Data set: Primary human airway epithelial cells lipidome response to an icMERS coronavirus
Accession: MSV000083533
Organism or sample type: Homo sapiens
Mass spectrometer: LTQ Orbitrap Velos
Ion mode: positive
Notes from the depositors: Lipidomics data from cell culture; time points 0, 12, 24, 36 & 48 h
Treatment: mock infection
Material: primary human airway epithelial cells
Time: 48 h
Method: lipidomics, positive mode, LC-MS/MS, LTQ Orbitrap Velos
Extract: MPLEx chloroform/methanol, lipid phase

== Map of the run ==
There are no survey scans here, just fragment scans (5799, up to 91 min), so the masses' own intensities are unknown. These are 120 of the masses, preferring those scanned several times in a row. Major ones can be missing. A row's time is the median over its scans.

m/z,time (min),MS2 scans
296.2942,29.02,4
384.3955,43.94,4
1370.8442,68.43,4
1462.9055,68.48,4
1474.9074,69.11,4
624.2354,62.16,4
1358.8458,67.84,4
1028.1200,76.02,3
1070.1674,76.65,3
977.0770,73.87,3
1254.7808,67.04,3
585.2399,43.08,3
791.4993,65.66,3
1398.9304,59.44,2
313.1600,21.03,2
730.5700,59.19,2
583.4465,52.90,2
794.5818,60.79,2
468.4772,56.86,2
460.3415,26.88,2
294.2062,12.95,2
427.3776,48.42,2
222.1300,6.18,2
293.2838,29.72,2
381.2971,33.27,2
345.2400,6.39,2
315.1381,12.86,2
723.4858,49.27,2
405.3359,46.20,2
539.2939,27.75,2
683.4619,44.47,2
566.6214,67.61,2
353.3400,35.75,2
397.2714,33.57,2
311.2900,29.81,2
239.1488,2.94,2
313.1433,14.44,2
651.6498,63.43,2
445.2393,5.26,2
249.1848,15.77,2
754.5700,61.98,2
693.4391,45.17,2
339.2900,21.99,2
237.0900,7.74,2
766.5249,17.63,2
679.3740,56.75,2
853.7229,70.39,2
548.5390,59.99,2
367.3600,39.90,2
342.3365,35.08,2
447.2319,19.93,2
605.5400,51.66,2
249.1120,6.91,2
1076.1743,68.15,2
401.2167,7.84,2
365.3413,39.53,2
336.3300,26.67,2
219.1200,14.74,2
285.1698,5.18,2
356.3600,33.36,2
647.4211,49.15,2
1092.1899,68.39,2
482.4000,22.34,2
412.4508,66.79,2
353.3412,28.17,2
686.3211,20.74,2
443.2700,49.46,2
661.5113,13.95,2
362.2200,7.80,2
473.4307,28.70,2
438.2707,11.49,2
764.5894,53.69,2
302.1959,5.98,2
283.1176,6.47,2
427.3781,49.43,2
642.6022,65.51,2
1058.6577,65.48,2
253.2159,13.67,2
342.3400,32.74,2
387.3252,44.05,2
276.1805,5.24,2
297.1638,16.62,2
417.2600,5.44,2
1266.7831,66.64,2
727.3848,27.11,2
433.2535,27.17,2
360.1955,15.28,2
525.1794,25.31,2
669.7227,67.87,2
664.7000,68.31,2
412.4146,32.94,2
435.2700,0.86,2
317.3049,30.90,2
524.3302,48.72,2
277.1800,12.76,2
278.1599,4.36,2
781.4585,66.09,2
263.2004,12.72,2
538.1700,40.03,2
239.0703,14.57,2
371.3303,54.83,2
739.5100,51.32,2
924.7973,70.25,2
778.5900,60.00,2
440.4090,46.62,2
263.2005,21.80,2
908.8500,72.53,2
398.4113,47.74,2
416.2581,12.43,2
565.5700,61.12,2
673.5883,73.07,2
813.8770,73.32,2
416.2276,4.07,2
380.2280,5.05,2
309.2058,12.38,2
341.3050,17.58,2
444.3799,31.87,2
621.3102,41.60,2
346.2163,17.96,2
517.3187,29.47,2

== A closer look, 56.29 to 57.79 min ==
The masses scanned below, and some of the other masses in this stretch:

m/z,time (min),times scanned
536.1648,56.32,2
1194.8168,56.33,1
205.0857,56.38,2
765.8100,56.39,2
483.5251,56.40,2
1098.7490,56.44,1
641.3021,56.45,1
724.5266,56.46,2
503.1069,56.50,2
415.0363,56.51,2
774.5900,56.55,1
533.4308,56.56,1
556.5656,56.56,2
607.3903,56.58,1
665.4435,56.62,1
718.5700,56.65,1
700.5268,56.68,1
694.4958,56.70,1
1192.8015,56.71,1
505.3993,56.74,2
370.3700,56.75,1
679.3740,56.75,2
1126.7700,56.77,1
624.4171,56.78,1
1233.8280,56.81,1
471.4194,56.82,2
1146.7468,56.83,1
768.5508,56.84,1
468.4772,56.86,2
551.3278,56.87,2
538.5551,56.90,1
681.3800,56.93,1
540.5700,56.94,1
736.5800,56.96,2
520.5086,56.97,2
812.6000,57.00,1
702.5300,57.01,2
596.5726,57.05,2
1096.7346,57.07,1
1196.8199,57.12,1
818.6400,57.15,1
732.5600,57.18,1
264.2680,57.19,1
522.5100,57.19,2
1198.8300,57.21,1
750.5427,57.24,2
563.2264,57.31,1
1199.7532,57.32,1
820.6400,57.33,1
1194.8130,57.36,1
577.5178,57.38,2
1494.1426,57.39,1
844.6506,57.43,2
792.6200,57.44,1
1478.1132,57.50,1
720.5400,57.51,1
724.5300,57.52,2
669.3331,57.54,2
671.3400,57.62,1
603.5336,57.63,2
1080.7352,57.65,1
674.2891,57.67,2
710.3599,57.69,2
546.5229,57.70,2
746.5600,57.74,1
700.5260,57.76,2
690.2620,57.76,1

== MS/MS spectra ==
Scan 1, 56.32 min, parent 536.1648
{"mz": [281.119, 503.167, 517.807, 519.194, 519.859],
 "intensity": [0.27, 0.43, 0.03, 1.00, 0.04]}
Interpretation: Reads as siloxane background ion. A better scan would help confirm this. (p = 0.93)

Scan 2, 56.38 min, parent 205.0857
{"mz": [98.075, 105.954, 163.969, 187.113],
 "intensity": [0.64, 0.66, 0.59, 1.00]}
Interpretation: Best ion formula, uncertain: C12H13O3+.

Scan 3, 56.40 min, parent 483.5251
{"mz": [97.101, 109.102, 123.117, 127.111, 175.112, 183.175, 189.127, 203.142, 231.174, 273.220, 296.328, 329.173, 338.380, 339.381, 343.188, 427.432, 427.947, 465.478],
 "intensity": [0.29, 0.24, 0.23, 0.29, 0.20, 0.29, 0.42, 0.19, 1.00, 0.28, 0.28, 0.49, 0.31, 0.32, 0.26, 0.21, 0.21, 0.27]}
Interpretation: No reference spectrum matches. Formula: undetermined. Fragments with one fitting formula: 123.117 C9H15+, 109.102 C8H13+, 97.101 C7H13+.

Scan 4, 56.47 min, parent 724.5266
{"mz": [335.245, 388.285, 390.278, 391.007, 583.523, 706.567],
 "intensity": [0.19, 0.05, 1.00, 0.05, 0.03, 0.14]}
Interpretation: Composition C41H75NO7P+; not identified further. A better scan would help confirm this. (p = 0.97).
Peak formulas, by exact mass: 388.285: C24H38NO3+; 335.245: C20H33NO3+•

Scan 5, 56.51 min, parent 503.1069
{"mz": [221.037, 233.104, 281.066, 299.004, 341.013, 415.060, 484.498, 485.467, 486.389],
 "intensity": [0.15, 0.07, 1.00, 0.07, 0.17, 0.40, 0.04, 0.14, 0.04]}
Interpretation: Reads as siloxane background ion. A better scan would help confirm this. (p = 0.93)

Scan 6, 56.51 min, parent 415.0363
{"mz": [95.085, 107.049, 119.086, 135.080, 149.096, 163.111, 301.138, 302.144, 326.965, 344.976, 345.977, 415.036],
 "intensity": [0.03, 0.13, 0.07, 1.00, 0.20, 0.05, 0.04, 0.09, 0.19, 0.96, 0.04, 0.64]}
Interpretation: Reads as inorganic or metal-containing ion. A better scan would help confirm this. (p = 0.78)

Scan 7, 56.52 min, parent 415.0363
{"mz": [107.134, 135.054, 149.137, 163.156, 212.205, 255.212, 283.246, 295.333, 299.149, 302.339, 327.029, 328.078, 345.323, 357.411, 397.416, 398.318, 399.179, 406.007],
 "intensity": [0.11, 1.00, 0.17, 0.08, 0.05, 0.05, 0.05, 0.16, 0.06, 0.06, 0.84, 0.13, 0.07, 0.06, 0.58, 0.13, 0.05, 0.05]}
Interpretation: Reads as inorganic or metal-containing ion. A better scan would help confirm this. (p = 0.77)

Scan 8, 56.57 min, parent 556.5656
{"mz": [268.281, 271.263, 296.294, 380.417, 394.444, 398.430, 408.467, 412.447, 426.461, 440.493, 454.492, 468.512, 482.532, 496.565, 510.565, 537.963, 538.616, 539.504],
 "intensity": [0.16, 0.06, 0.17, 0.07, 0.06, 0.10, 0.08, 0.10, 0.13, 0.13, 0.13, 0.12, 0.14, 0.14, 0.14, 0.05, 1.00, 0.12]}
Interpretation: Best ion formula, uncertain: C35H74NO3+. A better scan would help confirm this. Much of the strong signal is not assigned to this ion.

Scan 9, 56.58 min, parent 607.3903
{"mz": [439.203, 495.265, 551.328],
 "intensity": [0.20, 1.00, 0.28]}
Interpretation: Ion C38H56O4P+, likely [M+H]+ of C38H55O4P; structure open. (p = 0.88). Likely class: Organic phosphoric acids and derivatives.
Structure candidates for C38H55O4P [M+H]+, most likely first: CC(C)(C)c1ccc(OP(=O)(Oc2ccc(C(C)(C)C)cc2C(C)(C)C)Oc2ccc(C(C)(C)C)cc2C(C)(C)C)cc1 (in silico), p=16%; (2-tert-butylphenyl) bis(2,4-ditert-butylphenyl) phosphate, CC(C)(C)c1ccc(OP(=O)(Oc2ccccc2C(C)(C)C)Oc2ccc(C(C)(C)C)cc2C(C)(C)C)c(C(C)(C)C)c1, p=4%; other, p=80%
Peak formulas, by exact mass: 551.328: C34H48O4P+ (loss of C4H8); 495.265: C30H40O4P+; 439.203: C26H32O4P+

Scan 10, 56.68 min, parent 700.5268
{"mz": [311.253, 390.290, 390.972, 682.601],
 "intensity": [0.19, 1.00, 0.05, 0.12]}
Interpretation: Best ion formula, uncertain: C39H75NO7P+. (p = 0.87)

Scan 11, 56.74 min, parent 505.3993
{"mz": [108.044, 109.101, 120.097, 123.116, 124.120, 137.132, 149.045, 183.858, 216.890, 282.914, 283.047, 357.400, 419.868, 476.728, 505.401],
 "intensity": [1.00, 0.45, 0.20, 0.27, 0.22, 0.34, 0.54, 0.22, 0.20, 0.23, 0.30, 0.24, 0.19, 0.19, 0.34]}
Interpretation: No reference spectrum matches. Formula: undetermined. Fragments with one fitting formula: 137.132 C10H17+, 123.116 C9H15+, 109.101 C8H13+.

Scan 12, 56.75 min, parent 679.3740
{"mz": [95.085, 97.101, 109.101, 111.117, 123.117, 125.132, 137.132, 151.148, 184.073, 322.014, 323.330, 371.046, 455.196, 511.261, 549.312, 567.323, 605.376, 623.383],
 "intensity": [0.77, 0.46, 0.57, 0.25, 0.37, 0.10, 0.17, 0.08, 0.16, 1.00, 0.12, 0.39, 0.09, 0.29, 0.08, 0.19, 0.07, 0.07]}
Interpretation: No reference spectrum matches. Formula: undetermined. Fragments with one fitting formula: 151.148 C11H19+, 137.132 C10H17+, 125.132 C9H17+, 123.117 C9H15+, 111.117 C8H15+, 109.101 C8H13+, 97.101 C7H13+, 95.085 C7H11+.

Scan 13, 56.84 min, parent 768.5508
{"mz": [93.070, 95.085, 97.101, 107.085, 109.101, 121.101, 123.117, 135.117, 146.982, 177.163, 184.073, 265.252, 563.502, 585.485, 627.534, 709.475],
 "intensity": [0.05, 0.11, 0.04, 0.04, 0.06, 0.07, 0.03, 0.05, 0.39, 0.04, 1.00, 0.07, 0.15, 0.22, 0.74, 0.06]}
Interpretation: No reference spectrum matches. Formula: undetermined. Precursor loses C2H8NO4P to 627.534. Fragments with one fitting formula: 135.117 C10H15+, 121.101 C9H13+, 109.101 C8H13+, 95.085 C7H11+.

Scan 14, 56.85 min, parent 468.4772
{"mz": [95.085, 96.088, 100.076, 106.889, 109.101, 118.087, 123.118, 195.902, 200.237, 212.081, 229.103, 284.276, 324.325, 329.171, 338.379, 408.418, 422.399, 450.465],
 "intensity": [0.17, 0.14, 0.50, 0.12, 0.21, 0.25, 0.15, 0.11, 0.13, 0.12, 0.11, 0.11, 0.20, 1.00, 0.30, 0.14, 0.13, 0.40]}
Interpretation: Best ion formula, uncertain: C30H62NO2+. (p = 0.76).
Peak formulas, by exact mass: 450.465: C30H60NO+ (loss of H2O); 408.418: C27H54NO+ (loss of C3H8O); 338.379: C23H48N+; 324.325: C21H42NO+; 200.237: C13H30N+; 123.118: C9H15+; 118.087: C5H12NO2+; 109.101: C8H13+; 100.076: C5H10NO+; 95.085: C7H11+

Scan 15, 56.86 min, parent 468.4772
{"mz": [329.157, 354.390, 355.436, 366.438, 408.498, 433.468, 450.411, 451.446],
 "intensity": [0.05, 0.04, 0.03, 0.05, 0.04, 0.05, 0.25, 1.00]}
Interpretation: Best ion formula, uncertain: C30H62NO2+.

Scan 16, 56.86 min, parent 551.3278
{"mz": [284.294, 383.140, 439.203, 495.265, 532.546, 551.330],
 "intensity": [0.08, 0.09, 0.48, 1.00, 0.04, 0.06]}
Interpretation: Ion C34H48O4P+, likely [M+H]+ of C34H47O4P; structure open. (p = 0.75).
Structure candidates for C34H47O4P [M+H]+, most likely first: bis(2,4-ditert-butylphenyl) phenyl phosphate, CC(C)(C)c1ccc(OP(=O)(Oc2ccccc2)Oc2ccc(C(C)(C)C)cc2C(C)(C)C)c(C(C)(C)C)c1, p=28%; CC(C)(C)c1ccc(OP(=O)(Oc2ccc(C(C)(C)C)cc2)Oc2ccc(C(C)(C)C)cc2C(C)(C)C)cc1 (in silico), p=3%; other, p=69%
Peak formulas, by exact mass: 551.330: C34H48O4P+ (precursor); 495.265: C30H40O4P+ (loss of C4H8); 439.203: C26H32O4P+; 383.140: C22H24O4P+

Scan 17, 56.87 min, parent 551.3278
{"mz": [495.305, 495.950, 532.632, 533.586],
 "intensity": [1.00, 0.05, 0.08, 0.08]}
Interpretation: Best ion formula, uncertain: C34H48O4P+. A better scan would help confirm this.

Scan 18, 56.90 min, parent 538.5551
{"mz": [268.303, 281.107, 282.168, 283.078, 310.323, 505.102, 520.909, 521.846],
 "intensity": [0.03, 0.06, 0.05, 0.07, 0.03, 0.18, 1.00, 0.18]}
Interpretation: Best ion formula, uncertain: C35H72NO2+.

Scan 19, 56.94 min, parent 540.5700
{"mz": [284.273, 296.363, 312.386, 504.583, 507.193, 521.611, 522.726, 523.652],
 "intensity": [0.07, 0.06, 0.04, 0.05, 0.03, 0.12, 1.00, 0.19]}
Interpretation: Reads as inorganic or metal-containing ion. (p = 0.65)

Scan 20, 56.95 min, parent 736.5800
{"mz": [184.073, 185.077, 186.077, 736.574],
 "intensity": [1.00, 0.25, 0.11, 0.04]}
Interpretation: Tentatively the lipid PC O-32:0;O (C40H82NO8P, [M+H]+). (p = 0.83).
Peak formulas, by exact mass: 184.073: C5H15NO4P+

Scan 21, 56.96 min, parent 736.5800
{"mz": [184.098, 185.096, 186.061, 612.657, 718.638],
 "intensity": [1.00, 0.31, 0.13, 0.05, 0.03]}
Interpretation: Best ion formula, uncertain: C40H83NO8P+. A better scan would help confirm this.

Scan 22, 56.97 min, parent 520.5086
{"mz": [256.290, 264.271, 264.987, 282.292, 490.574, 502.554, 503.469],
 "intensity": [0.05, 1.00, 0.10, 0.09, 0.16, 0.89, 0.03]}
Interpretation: Best ion formula, uncertain: C34H66NO2+. Much of the strong signal is not assigned to this ion.

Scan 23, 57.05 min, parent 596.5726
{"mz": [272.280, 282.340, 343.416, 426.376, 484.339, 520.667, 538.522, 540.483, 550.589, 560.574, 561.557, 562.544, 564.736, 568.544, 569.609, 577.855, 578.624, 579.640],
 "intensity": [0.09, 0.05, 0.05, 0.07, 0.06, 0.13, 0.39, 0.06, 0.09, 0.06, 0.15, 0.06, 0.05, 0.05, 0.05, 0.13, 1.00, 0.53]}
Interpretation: Reads as inorganic or metal-containing ion. (p = 0.65)

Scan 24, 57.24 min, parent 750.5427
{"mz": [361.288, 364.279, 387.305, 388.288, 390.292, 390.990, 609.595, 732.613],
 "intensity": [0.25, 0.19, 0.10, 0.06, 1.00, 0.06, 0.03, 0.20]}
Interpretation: Composition C43H77NO7P+; not identified further. (p = 0.98). Likely class: Glycerophospholipids. A better scan would help confirm this.
Peak formulas, by exact mass: 387.305: C29H39+

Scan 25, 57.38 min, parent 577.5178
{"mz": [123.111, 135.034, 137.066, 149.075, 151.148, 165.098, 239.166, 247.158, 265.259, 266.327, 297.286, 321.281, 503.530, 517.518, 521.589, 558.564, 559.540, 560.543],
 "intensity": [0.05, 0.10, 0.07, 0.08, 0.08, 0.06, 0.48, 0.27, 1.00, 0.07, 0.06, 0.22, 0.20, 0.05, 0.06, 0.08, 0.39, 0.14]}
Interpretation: Composition C37H69O4+; not identified further. A better scan would help confirm this.

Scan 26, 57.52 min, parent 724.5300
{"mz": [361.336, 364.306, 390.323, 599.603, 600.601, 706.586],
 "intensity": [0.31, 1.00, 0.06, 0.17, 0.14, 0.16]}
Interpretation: Composition C41H75NO7P+; not identified further. A better scan would help confirm this.

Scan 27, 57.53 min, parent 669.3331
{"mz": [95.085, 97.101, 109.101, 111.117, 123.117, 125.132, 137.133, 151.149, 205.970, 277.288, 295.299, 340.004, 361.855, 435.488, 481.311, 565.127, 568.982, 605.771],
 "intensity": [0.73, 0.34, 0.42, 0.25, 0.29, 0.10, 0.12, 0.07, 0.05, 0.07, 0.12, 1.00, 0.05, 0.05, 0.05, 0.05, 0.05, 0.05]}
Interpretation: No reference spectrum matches. Formula: undetermined. Fragments with one fitting formula: 151.149 C11H19+, 137.133 C10H17+, 125.132 C9H17+, 123.117 C9H15+, 111.117 C8H15+, 109.101 C8H13+, 97.101 C7H13+, 95.085 C7H11+.

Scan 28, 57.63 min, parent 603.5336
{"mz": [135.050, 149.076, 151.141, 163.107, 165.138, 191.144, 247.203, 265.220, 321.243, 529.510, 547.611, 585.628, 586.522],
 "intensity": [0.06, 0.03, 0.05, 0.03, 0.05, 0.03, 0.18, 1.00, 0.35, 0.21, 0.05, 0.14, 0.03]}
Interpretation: Best ion formula, uncertain: C39H71O4+. Much of the strong signal is not assigned to this ion.

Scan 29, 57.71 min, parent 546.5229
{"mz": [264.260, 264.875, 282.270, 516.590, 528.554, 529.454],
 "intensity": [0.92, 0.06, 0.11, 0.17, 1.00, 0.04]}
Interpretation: Composition C36H68NO2+; not identified further. A better scan would help confirm this. Much of the strong signal is not assigned to this ion.

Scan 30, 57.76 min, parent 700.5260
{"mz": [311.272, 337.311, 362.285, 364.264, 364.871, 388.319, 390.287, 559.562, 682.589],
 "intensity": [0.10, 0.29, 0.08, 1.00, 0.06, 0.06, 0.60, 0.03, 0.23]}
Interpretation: Probably PE 34:1, C39H76NO8P, as [M+H-H2O]+. (p = 0.77).
Peak formulas, by exact mass: 364.264: C25H34NO+; 362.285: C26H36N+; 337.311: C22H41O2+; 311.272: C23H35+

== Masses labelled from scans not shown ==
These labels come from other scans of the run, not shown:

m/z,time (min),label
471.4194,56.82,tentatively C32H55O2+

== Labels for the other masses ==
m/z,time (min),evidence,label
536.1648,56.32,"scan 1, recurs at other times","probably a siloxane background ion (perhaps background, or a peak's tail)"
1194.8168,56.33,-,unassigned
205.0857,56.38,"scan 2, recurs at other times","tentatively C12H13O3+ (perhaps background, or a peak's tail)"
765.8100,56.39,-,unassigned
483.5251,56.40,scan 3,unassigned
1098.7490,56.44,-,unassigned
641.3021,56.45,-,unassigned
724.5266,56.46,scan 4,probably C41H75NO7P+
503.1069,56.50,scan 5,probably a siloxane background ion
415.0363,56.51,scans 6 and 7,probably an inorganic or metal-containing ion
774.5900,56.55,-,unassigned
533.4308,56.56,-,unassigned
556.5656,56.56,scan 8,tentatively C35H74NO3+ (the spectrum may be mixed)
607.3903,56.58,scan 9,probably C38H55O4P [M+H]+
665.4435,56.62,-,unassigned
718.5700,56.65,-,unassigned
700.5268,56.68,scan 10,tentatively C39H75NO7P+
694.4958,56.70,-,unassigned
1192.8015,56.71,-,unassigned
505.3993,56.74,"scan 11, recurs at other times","unassigned (perhaps background, or a peak's tail)"
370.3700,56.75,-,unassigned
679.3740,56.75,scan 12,unassigned
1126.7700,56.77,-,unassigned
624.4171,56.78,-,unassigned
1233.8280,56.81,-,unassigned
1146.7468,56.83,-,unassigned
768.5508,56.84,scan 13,unassigned
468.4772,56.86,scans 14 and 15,tentatively C30H62NO2+
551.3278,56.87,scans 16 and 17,probably C34H47O4P [M+H]+
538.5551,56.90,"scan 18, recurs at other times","tentatively C35H72NO2+ (perhaps background, or a peak's tail)"
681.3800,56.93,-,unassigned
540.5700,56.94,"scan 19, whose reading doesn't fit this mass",unassigned
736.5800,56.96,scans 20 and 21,"tentatively PC O-32:0;O, C40H82NO8P [M+H]+"
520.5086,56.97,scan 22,tentatively C34H66NO2+ (the spectrum may be mixed)
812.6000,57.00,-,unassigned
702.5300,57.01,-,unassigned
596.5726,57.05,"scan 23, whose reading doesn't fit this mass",unassigned
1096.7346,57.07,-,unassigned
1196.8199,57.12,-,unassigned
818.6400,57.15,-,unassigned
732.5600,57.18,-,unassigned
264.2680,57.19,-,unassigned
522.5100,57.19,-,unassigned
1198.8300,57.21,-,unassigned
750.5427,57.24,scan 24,probably C43H77NO7P+
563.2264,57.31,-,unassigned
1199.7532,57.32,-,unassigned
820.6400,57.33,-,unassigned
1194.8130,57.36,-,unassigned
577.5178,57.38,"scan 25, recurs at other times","probably C37H69O4+ (perhaps background, or a peak's tail)"
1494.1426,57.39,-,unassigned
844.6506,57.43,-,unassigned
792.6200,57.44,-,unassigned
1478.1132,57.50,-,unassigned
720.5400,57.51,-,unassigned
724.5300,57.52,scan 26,probably C41H75NO7P+
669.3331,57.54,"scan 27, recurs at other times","unassigned (perhaps background, or a peak's tail)"
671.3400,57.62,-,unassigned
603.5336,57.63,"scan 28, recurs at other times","tentatively C39H71O4+ (the spectrum may be mixed) (perhaps background, or a peak's tail)"
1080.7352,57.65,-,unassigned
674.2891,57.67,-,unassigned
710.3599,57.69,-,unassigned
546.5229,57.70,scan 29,probably C36H68NO2+ (the spectrum may be mixed)
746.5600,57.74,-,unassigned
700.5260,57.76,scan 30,"likely PE 34:1, C39H76NO8P [M+H-H2O]+"
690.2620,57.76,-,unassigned